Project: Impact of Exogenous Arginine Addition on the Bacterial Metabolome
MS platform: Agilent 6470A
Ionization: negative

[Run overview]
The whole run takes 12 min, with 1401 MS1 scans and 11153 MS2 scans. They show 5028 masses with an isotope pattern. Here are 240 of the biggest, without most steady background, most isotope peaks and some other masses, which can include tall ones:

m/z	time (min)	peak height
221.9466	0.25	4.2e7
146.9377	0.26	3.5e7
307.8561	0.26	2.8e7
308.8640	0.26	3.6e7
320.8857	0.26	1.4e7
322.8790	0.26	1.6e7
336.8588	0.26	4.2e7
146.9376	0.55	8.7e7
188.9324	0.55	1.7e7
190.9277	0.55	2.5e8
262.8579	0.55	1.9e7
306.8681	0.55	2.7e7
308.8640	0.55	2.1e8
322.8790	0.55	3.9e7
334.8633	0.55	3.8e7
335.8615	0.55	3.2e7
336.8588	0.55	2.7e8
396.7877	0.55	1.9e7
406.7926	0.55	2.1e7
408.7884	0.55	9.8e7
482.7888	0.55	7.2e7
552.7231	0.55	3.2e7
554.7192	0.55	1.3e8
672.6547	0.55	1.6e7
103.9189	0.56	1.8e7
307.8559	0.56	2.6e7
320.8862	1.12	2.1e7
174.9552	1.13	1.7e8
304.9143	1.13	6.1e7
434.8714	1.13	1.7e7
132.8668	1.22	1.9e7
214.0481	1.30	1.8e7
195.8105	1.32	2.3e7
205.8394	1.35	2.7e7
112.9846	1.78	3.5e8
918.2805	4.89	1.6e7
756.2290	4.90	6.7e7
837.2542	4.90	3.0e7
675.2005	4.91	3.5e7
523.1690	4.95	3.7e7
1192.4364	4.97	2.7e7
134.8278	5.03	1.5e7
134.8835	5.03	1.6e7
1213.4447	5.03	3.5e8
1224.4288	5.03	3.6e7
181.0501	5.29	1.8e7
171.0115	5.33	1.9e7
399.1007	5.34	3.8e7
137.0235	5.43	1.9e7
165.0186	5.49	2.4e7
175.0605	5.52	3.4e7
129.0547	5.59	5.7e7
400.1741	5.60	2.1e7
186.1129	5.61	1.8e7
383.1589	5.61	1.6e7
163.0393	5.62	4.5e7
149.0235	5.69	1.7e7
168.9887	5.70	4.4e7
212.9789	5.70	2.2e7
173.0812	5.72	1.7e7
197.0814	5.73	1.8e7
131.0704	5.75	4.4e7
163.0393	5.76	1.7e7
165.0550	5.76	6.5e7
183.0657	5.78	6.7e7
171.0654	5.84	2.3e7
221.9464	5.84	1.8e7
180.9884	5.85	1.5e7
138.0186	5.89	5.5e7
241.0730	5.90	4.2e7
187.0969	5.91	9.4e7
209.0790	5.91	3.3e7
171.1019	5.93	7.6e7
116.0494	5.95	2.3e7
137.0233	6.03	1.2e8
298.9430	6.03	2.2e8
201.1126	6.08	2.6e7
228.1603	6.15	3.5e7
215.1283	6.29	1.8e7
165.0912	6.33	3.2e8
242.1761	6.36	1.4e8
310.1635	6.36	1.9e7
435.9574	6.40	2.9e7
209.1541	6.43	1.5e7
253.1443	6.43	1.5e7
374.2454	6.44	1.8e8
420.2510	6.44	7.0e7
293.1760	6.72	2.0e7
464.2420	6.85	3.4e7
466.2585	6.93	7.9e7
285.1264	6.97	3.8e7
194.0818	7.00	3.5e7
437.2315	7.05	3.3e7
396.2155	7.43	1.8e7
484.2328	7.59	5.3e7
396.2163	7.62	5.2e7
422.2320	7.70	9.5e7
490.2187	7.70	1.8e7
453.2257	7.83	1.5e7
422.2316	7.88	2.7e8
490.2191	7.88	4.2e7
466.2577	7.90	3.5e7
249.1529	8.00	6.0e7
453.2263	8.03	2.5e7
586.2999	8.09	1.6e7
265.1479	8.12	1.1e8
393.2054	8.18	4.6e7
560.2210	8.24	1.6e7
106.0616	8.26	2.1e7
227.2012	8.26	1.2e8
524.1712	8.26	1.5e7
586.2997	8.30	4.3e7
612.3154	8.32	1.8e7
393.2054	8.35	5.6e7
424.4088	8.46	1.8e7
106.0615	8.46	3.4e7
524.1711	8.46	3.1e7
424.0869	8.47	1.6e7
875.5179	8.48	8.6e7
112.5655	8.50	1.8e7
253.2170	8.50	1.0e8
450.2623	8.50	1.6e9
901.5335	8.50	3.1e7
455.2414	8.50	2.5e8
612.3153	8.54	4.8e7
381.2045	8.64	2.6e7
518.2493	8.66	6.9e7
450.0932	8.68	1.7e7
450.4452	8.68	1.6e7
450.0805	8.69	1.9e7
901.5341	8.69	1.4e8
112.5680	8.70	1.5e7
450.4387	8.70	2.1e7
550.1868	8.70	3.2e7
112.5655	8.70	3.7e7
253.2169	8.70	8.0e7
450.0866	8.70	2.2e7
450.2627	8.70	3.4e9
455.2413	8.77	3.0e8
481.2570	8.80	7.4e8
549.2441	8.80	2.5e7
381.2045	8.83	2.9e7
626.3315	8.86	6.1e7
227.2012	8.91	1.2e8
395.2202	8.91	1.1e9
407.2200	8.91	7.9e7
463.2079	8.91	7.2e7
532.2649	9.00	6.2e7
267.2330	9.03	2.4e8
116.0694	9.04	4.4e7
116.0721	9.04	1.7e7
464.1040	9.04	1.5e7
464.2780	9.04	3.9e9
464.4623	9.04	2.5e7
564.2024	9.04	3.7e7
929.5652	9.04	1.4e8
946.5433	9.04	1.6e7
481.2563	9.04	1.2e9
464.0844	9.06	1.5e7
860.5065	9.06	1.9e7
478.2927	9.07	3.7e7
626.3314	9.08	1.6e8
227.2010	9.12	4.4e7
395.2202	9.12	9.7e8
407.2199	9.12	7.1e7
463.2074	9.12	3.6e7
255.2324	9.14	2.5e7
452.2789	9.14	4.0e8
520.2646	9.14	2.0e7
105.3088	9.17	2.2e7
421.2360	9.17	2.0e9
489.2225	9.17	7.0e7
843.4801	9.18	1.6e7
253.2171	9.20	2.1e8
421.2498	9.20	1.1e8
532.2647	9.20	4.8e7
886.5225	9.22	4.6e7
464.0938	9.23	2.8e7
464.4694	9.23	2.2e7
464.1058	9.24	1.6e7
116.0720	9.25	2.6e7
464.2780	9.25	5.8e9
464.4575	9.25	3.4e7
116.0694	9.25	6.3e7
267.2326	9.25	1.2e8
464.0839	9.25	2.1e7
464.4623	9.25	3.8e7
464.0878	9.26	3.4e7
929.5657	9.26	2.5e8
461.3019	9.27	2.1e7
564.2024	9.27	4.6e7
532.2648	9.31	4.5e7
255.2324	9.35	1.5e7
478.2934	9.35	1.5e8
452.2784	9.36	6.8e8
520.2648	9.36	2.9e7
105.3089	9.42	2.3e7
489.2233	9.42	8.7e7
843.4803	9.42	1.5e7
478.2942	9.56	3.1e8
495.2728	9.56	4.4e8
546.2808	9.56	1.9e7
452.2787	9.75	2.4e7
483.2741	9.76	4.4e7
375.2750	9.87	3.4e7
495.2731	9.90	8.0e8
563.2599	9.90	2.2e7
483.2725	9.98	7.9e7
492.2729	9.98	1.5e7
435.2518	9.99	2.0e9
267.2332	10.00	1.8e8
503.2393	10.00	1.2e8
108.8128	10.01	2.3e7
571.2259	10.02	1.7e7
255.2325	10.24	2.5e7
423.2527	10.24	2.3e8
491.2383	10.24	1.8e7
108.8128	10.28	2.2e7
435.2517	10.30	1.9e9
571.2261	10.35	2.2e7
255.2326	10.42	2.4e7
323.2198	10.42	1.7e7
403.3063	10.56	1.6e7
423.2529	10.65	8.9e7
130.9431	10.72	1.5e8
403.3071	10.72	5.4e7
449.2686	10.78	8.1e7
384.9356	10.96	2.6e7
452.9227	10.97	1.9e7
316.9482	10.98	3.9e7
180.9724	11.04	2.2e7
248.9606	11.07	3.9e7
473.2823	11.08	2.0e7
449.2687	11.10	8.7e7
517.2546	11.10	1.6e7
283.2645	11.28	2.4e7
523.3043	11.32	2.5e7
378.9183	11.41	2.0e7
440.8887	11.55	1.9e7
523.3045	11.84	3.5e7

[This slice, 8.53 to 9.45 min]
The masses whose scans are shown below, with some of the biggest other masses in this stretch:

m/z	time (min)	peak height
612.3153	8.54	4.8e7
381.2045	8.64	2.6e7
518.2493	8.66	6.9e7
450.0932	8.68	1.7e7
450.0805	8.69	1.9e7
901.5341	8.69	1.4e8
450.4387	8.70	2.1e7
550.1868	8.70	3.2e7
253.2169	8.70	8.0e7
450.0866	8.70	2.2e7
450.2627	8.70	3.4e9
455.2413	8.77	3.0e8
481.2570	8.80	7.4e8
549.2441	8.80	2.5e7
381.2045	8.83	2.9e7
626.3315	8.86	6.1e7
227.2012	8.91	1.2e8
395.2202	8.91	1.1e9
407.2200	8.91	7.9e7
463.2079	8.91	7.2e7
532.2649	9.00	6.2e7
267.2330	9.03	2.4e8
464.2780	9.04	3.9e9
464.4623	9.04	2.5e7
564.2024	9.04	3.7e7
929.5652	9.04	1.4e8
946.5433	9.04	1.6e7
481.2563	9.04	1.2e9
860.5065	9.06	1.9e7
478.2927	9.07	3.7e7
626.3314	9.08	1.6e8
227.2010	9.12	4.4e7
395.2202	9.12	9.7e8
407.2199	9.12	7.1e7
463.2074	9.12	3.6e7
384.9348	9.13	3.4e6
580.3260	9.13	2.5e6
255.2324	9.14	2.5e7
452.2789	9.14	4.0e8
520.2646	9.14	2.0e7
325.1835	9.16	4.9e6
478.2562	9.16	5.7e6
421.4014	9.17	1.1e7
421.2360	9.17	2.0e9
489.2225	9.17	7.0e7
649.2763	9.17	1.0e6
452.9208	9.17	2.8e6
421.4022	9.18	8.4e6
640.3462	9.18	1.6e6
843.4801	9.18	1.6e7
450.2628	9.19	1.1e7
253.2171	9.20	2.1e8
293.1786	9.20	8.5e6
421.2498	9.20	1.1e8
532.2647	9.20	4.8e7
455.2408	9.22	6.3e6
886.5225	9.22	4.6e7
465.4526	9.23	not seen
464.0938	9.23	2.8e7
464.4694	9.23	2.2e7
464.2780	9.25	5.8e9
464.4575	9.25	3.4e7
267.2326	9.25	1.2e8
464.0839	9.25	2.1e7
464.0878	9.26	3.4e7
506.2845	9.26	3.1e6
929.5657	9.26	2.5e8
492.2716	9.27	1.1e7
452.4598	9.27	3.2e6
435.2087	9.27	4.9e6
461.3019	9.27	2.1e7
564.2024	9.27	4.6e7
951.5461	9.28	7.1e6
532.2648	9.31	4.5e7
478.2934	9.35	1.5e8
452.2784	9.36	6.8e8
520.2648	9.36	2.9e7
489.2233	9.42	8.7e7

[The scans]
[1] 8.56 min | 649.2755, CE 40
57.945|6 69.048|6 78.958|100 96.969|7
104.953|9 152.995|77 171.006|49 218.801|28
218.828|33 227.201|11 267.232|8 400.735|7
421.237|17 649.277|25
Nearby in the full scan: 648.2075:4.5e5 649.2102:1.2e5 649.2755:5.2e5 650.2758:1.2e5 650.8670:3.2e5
Tentative formulas, best first: C33H46O11P- 0.21.

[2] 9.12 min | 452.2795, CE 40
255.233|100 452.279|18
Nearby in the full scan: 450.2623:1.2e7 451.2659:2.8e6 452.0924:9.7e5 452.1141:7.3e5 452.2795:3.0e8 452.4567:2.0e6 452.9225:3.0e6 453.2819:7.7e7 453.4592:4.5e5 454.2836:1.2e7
Lipid: LPE 16:0 (C21H44NO7P, [M-H]-).
Fragment ions: 255.233 C16H31O2-; 452.279 C21H43NO7P- (precursor)

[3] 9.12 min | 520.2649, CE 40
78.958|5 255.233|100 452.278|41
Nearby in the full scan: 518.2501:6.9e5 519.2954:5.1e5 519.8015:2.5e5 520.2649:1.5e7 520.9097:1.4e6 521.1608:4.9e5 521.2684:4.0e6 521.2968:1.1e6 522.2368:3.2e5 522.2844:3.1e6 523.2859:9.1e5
Comes out with scan 2, and the two masses fit one molecule, C21H44NO7P, as [M-H]- there and [M-H+HCOONa]- here. Probably LPE 16:0, C21H44NO7P, as [M-H+HCOONa]-. This ion alone may not settle the call. (p = 0.72).
Fragment ions: 78.958 O3P-; 255.233 C16H31O2-

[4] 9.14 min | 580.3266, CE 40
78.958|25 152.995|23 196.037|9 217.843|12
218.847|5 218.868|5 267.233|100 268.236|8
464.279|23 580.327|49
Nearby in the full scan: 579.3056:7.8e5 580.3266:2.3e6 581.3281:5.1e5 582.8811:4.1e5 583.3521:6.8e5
Best ion formula, uncertain: C27H51NO10P-. (p = 0.78).
Fragment ions: 78.958 O3P-; 152.995 C3H6O5P-; 196.037 C5H11NO5P-; 267.233 C17H31O2-; 464.279 C22H43NO7P-; 580.327 C27H51NO10P- (precursor)

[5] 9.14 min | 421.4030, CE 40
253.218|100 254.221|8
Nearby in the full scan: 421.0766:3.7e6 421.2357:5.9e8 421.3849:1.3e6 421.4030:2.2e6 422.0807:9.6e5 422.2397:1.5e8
Likely formula C28H54O2 ([M-H]-, ion C28H53O2-). A better scan would help confirm this. (p = 0.72) The spectrum may be mixed.
Fragment ions: 253.218 C16H29O2-
Ranked candidates for C28H54O2 [M-H]-: dodecyl hexadec-11-enoate, CCCCC=CCCCCCCCCCC(=O)OCCCCCCCCCCCC (0.26); none of these (0.74)

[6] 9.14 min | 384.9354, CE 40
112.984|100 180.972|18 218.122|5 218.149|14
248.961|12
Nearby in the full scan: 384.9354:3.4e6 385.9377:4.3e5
Probably not a sample metabolite as such: salt cluster ion, C6O6F9Na2-. (p = 0.96)

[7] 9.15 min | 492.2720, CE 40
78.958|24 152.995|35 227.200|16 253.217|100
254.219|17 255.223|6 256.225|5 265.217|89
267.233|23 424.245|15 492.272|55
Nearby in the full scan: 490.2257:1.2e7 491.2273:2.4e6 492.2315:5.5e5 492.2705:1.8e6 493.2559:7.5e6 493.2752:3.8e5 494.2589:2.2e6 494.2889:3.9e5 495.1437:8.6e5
Probably PE 18:1, C23H44NO8P, as [M-H]-. (p = 0.87).
Fragment ions: 78.958 O3P-; 152.995 C3H6O5P-; 227.200 C14H27O2-; 253.217 C16H29O2-; 265.217 C17H29O2-; 267.233 C17H31O2-; 424.245 C19H39NO7P-; 492.272 C23H43NO8P- (precursor)

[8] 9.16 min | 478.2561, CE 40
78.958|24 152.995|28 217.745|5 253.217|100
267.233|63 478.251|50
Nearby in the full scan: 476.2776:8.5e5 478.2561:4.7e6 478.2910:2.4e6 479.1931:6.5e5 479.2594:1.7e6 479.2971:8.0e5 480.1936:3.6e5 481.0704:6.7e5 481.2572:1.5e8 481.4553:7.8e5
Likely formula C22H42NO8P ([M-H]-, ion C22H41NO8P-). (p = 0.81).
Fragment ions: 78.958 O3P-; 152.995 C3H6O5P-; 253.217 C16H29O2-; 267.233 C17H31O2-; 478.251 C22H41NO8P- (precursor)
Ranked candidates for C22H42NO8P [M-H]-: CCCCCCC=CCCCCCCCC(=O)OCCCOP(=O)(O)OCC(N)C(=O)O (0.09); CCCCCCC=CCCCCCCCC(=O)OCC(O)COP(=O)(O)OCCNC=O (in silico) (0.05); CCCCCC=CCCCCCCCC(=O)NCCOP(=O)(O)OCC(O)COC(C)=O (0.04); CCCCC=CCCCCCCCC(=O)NCCOP(=O)(O)OCC(O)COC(=O)CC (0.04); CCCC=CCCCCCCCC(=O)NCCOP(=O)(O)OCC(O)COC(=O)CCC (0.03); none of these (0.75)

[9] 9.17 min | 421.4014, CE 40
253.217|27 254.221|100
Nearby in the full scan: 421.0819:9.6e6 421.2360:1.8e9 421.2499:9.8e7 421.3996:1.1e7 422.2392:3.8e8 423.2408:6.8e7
Best ion formula, uncertain: C28H53O2-. A better scan would help confirm this. Much of the strong signal is not assigned to this ion. The spectrum may be mixed.

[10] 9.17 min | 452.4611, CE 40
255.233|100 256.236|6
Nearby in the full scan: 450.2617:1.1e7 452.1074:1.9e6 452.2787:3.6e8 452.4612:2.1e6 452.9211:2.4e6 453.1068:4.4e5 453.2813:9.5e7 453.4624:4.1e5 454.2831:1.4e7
Tentative formulas, best first: C28H58N3O- 0.08. The spectrum may be mixed.

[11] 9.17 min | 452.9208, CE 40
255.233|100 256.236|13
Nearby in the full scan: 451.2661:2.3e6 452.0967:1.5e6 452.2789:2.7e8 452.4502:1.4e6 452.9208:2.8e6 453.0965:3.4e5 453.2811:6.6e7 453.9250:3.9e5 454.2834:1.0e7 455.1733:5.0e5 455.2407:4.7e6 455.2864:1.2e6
Likely inorganic or metal-containing ion. A better scan would help confirm this. (p = 0.78) The spectrum may be mixed.

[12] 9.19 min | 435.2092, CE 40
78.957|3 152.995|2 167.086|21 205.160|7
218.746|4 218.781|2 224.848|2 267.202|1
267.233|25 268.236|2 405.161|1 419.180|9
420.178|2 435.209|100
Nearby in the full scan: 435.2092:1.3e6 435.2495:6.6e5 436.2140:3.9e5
Tentative formulas, best first: C17H31N4O9- 0.17.

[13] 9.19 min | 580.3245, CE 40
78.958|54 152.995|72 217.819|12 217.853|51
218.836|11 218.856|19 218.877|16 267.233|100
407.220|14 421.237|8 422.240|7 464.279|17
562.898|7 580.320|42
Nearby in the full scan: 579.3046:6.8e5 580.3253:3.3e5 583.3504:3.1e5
Best ion formula, uncertain: C27H51NO10P-. (p = 0.78).
Fragment ions: 78.958 O3P-; 152.995 C3H6O5P-; 267.233 C17H31O2-; 407.220 C19H36O7P-; 421.237 C20H38O7P-; 464.279 C22H43NO7P-; 580.320 C27H51NO10P- (precursor)

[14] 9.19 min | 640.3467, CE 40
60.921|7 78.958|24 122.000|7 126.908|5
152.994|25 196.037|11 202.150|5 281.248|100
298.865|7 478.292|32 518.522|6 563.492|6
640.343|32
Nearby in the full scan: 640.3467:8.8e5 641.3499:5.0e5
Best ion formula, uncertain: C29H55NO12P-. This ion alone may not settle the call. (p = 0.62).
Fragment ions: 78.958 O3P-; 122.000 C2H5NO3P-; 152.994 C3H6O5P-; 196.037 C5H11NO5P-; 281.248 C18H33O2-; 478.292 C23H45NO7P-; 640.343 C29H55NO12P- (precursor)

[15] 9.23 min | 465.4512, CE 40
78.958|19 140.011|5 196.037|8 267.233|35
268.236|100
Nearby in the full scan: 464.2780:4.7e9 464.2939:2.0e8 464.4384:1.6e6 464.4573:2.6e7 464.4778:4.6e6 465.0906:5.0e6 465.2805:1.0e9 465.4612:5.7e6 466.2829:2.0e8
Tentative formulas, best first: C28H57N4O- 0.40.

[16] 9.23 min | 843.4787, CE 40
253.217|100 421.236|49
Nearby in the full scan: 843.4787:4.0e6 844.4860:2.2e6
Ion formula C40H77O14P2-; adduct and structure open. (p = 0.95). Likely class: Glycerophospholipids. This ion alone may not settle the call.
Fragment ions: 253.217 C16H29O2-

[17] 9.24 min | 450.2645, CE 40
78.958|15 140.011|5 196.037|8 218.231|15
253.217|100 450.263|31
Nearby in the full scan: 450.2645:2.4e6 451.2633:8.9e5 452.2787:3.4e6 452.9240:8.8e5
[M-H]- of LPE 16:1, C21H42NO7P (rule-based lipid annotation). Double-bond position and branching are not determined.
Fragment ions: 78.958 O3P-; 140.011 C2H7NO4P-; 196.037 C5H11NO5P-; 253.217 C16H29O2-; 450.263 C21H41NO7P- (precursor)

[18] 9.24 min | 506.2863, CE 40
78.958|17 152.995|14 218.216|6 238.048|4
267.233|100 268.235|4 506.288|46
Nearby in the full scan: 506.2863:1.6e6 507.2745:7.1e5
Likely formula C24H46NO8P ([M-H]-, ion C24H45NO8P-). (p = 0.81).
Fragment ions: 78.958 O3P-; 152.995 C3H6O5P-; 267.233 C17H31O2-; 506.288 C24H45NO8P- (precursor)

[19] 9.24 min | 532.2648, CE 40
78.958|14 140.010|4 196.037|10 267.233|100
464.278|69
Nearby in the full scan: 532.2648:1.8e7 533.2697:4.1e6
Best ion formula, uncertain: C25H43NO9P-. This ion alone may not settle the call. (p = 0.72).
Fragment ions: 78.958 O3P-; 140.010 C2H7NO4P-; 196.037 C5H11NO5P-; 267.233 C17H31O2-

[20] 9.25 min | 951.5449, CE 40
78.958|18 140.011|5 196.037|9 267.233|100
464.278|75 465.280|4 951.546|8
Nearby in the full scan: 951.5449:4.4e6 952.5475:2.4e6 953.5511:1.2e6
Ion formula C44H86N2NaO14P2-; adduct and structure open. This ion alone may not settle the call. (p = 0.95).
Fragment ions: 78.958 O3P-; 267.233 C17H31O2-; 951.546 C44H86N2NaO14P2- (precursor)

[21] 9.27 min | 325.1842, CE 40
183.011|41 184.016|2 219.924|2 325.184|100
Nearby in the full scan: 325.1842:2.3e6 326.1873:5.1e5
Likely formula C18H30O3S ([M-H]-, ion C18H29O3S-). (p = 0.98).
Fragment ions: 183.011 C8H7O3S-; 325.184 C18H29O3S- (precursor)
Ranked candidates for C18H30O3S [M-H]-: 4-dodecan-3-ylbenzenesulfonic acid, CCCCCCCCCC(CC)c1ccc(S(=O)(=O)O)cc1 (0.17); 4-dodecan-6-ylbenzenesulfonic acid, CCCCCCC(CCCCC)c1ccc(S(=O)(=O)O)cc1 (0.12); 4-dodecan-2-ylbenzenesulfonic acid, CCCCCCCCCCC(C)c1ccc(S(=O)(=O)O)cc1 (0.06); Dodecylbenzenesulfonic acid, CCCCCCCCCCCCc1ccc(S(=O)(=O)O)cc1 (0.05); none of these (0.60)

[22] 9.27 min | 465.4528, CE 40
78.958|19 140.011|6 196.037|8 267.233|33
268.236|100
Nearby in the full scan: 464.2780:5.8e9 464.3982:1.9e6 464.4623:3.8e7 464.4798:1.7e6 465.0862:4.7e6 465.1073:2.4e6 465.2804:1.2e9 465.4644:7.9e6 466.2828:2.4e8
Tentative formulas, best first: C28H57N4O- 0.44.

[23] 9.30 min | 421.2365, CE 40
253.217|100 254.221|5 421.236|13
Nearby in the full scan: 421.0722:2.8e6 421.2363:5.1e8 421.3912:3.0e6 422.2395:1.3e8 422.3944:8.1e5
Likely formula C20H39O7P ([M-H]-, ion C20H38O7P-). (p = 0.97). Likely class: Glycerophospholipids.
Fragment ions: 253.217 C16H29O2-; 421.236 C20H38O7P- (precursor)
Ranked candidates for C20H39O7P [M-H]-: CCCCCCC=CCCCCCCCC(=O)OCC(O)COP(=O)(O)OC (in silico) (0.17); CCCCCCC=CCCCCCCCC(=O)OC(CO)COP(=O)(O)OC (in silico) (0.04); none of these (0.79)

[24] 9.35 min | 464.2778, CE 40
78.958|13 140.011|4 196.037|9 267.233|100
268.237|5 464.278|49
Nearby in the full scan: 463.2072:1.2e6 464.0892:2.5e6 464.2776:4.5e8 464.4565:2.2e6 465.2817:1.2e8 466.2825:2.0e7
lysophosphatidylethanolamine; LPE 17:1; C22H44NO7P; [M-H]-.
Fragment ions: 78.958 O3P-; 140.011 C2H7NO4P-; 196.037 C5H11NO5P-; 267.233 C17H31O2-; 464.278 C22H43NO7P- (precursor)

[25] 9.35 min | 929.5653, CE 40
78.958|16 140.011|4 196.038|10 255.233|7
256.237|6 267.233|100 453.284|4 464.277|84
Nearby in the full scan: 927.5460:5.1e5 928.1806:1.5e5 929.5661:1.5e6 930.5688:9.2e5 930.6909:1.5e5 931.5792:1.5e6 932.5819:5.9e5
Appears at about the same time as scan 24, and the two masses fit one molecule, C22H44NO7P, as [M-H]- there and [2M-H]- here. So this ion is probably C44H87N2O14P2-.
Fragment ions: 78.958 O3P-; 140.011 C2H7NO4P-; 255.233 C16H31O2-; 267.233 C17H31O2-

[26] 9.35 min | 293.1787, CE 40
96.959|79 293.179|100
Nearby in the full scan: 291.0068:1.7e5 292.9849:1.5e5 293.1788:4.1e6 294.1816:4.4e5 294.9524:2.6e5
[M-H]- of C14H30O4S; a weak lead is Myristyl sulfate, CCCCCCCCCCCCCCOS(=O)(=O)O or something close to it. (p = 0.58).
Fragment ions: 96.959 HO4S-; 293.179 C14H29O4S- (precursor)

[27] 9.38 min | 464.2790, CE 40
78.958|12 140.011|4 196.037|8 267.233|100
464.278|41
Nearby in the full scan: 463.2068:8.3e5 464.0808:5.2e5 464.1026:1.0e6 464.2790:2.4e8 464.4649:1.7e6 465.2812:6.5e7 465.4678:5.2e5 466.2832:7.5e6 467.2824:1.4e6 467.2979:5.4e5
Level 3: LPE 17:1 | C22H44NO7P | [M-H]-.
Fragment ions: 78.958 O3P-; 140.011 C2H7NO4P-; 196.037 C5H11NO5P-; 267.233 C17H31O2-; 464.278 C22H43NO7P- (precursor)

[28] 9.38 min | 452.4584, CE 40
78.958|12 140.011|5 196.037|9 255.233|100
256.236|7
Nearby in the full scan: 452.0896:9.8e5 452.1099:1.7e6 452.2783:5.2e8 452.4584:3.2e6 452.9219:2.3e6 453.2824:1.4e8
Tentative formulas, best first: C28H58N3O- 0.48. The spectrum may be mixed.

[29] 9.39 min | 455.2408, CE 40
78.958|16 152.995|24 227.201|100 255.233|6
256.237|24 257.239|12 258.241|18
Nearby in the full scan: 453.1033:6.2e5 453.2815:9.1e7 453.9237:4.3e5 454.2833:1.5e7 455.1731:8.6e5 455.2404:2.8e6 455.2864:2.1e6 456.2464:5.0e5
A weak lead: LPG 14:0, C20H41O9P, [M-H]-. (p = 0.87) The spectrum may be mixed.
Fragment ions: 78.958 O3P-; 152.995 C3H6O5P-; 227.201 C14H27O2-; 255.233 C16H31O2-

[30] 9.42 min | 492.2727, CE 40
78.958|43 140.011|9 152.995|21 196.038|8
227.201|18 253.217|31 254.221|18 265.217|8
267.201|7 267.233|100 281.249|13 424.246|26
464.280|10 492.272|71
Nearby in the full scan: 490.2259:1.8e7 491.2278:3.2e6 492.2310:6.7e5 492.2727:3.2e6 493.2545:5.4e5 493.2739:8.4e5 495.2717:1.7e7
[M-H]- of C23H44NO8P; a weak lead is CCCCCCC=CCCCCCCCC(=O)OCC(O)COP(=O)(O)OCCNC(C)=O or something close to it. (p = 0.51).
Fragment ions: 78.958 O3P-; 140.011 C2H7NO4P-; 152.995 C3H6O5P-; 227.201 C14H27O2-; 253.217 C16H29O2-; 265.217 C17H29O2-; 267.233 C17H31O2-; 281.249 C18H33O2-; 424.246 C19H39NO7P-; 464.280 C22H43NO7P-; 492.272 C23H43NO8P- (precursor)

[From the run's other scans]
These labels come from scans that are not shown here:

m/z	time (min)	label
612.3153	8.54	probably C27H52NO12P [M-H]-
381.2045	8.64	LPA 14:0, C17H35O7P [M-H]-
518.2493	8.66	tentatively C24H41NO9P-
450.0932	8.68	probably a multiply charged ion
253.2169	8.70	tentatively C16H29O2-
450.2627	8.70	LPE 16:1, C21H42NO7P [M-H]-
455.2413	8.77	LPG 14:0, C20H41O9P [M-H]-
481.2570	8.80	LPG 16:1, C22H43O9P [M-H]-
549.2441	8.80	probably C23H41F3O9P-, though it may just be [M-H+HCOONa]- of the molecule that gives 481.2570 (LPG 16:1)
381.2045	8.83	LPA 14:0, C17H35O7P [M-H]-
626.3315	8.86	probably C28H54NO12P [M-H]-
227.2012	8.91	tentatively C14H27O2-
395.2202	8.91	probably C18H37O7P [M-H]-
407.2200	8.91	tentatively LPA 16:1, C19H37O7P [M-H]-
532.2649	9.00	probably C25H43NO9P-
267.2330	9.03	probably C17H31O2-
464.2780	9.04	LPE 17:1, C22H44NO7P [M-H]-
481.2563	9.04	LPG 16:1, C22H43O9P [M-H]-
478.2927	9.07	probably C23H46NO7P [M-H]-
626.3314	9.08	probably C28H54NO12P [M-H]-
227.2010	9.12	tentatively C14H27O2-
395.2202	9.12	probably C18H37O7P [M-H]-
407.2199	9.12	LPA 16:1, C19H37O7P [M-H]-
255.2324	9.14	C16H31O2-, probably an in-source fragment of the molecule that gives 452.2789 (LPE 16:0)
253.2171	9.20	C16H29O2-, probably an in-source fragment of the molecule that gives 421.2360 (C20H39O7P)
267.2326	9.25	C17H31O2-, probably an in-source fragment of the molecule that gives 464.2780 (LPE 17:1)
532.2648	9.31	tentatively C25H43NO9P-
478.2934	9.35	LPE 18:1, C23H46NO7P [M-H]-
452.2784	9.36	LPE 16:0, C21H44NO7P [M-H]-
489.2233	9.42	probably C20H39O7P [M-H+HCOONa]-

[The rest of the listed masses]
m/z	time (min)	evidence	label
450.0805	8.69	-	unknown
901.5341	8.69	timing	probably [2M-H]- of the molecule that gives 450.2627 (LPE 16:1)
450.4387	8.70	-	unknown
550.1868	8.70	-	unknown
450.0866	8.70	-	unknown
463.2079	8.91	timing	probably [M-H+HCOONa]- of the molecule that gives 395.2202 (C18H37O7P)
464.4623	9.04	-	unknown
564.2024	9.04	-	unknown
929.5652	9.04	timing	probably [2M-H]- of the molecule that gives 464.2780 (LPE 17:1)
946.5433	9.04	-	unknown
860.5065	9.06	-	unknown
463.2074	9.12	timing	probably [M-H+HCOONa]- of the molecule that gives 395.2202 (C18H37O7P)
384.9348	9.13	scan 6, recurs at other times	probably a salt cluster ion (perhaps background, or a peak's tail)
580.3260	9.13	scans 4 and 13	tentatively C27H51NO10P-
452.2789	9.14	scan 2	LPE 16:0, C21H44NO7P [M-H]-
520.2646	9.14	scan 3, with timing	probably [M-H+HCOONa]- of the molecule that gives 452.2789 (LPE 16:0)
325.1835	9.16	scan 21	probably C18H30O3S [M-H]-
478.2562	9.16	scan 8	probably C22H42NO8P [M-H]-
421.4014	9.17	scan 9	tentatively C28H53O2- (the spectrum may be mixed)
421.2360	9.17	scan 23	probably C20H39O7P [M-H]-
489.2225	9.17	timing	probably [M-H+HCOONa]- of the molecule that gives 421.2360 (C20H39O7P)
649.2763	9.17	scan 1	unknown
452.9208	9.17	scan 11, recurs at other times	probably an inorganic or metal-containing ion (perhaps background, or a peak's tail)
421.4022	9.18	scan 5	probably C28H54O2 [M-H]- (the spectrum may be mixed)
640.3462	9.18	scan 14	tentatively C29H55NO12P-
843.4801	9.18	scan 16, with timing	probably [2M-H]- of the molecule that gives 421.2360 (C20H39O7P)
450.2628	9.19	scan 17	LPE 16:1, C21H42NO7P [M-H]-
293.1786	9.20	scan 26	tentatively Myristyl sulfate or an isomer, C14H30O4S [M-H]-, usually a lab contaminant
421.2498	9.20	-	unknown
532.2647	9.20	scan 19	tentatively C25H43NO9P-
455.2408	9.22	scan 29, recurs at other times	tentatively LPG 14:0, C20H41O9P [M-H]- (the spectrum may be mixed) (perhaps background, or a peak's tail)
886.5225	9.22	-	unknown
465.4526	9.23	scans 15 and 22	unknown
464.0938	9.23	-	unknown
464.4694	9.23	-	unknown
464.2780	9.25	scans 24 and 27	LPE 17:1, C22H44NO7P [M-H]-
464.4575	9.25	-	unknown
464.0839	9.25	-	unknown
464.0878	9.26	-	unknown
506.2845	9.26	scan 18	probably C24H46NO8P [M-H]-
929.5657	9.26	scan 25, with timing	probably [2M-H]- of the molecule that gives 464.2780 (LPE 17:1)
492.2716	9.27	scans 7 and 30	likely PE 18:1, C23H44NO8P [M-H]-
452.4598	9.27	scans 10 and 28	unknown
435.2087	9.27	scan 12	unknown
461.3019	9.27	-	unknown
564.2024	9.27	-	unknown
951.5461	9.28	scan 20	probably C44H86N2NaO14P2-
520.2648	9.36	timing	probably [M-H+HCOONa]- of the molecule that gives 452.2784 (LPE 16:0)

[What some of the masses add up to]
- At 8.70 min, 2 masses probably come from one molecule, LPE 16:1 (C21H42NO7P): 450.2627 [M-H]- and 901.5341 [2M-H]-.
- At 8.91 min, 2 masses probably come from one molecule, C18H37O7P: 395.2202 [M-H]- and 463.2079 [M-H+HCOONa]-.
- At 9.04 min, 2 masses probably come from one molecule, LPE 17:1 (C22H44NO7P): 464.2780 [M-H]- and 929.5652 [2M-H]-.
- At 9.12 min, 2 masses probably come from one molecule, C18H37O7P: 395.2202 [M-H]- and 463.2074 [M-H+HCOONa]-.
- At 9.14 min, 3 masses probably come from one molecule, LPE 16:0 (C21H44NO7P): 452.2789 [M-H]-, 520.2646 [M-H+HCOONa]- and 255.2324 fragment.
- At 9.17 min, 4 masses probably come from one molecule, C20H39O7P: 421.2360 [M-H]-, 489.2225 [M-H+HCOONa]-, 843.4801 [2M-H]- and 253.2171 fragment.
- At 9.25 min, 3 masses probably come from one molecule, LPE 17:1 (C22H44NO7P): 464.2780 [M-H]-, 929.5657 [2M-H]- and 267.2326 fragment.
- At 9.36 min, 2 masses probably come from one molecule, LPE 16:0 (C21H44NO7P): 452.2784 [M-H]- and 520.2648 [M-H+HCOONa]-.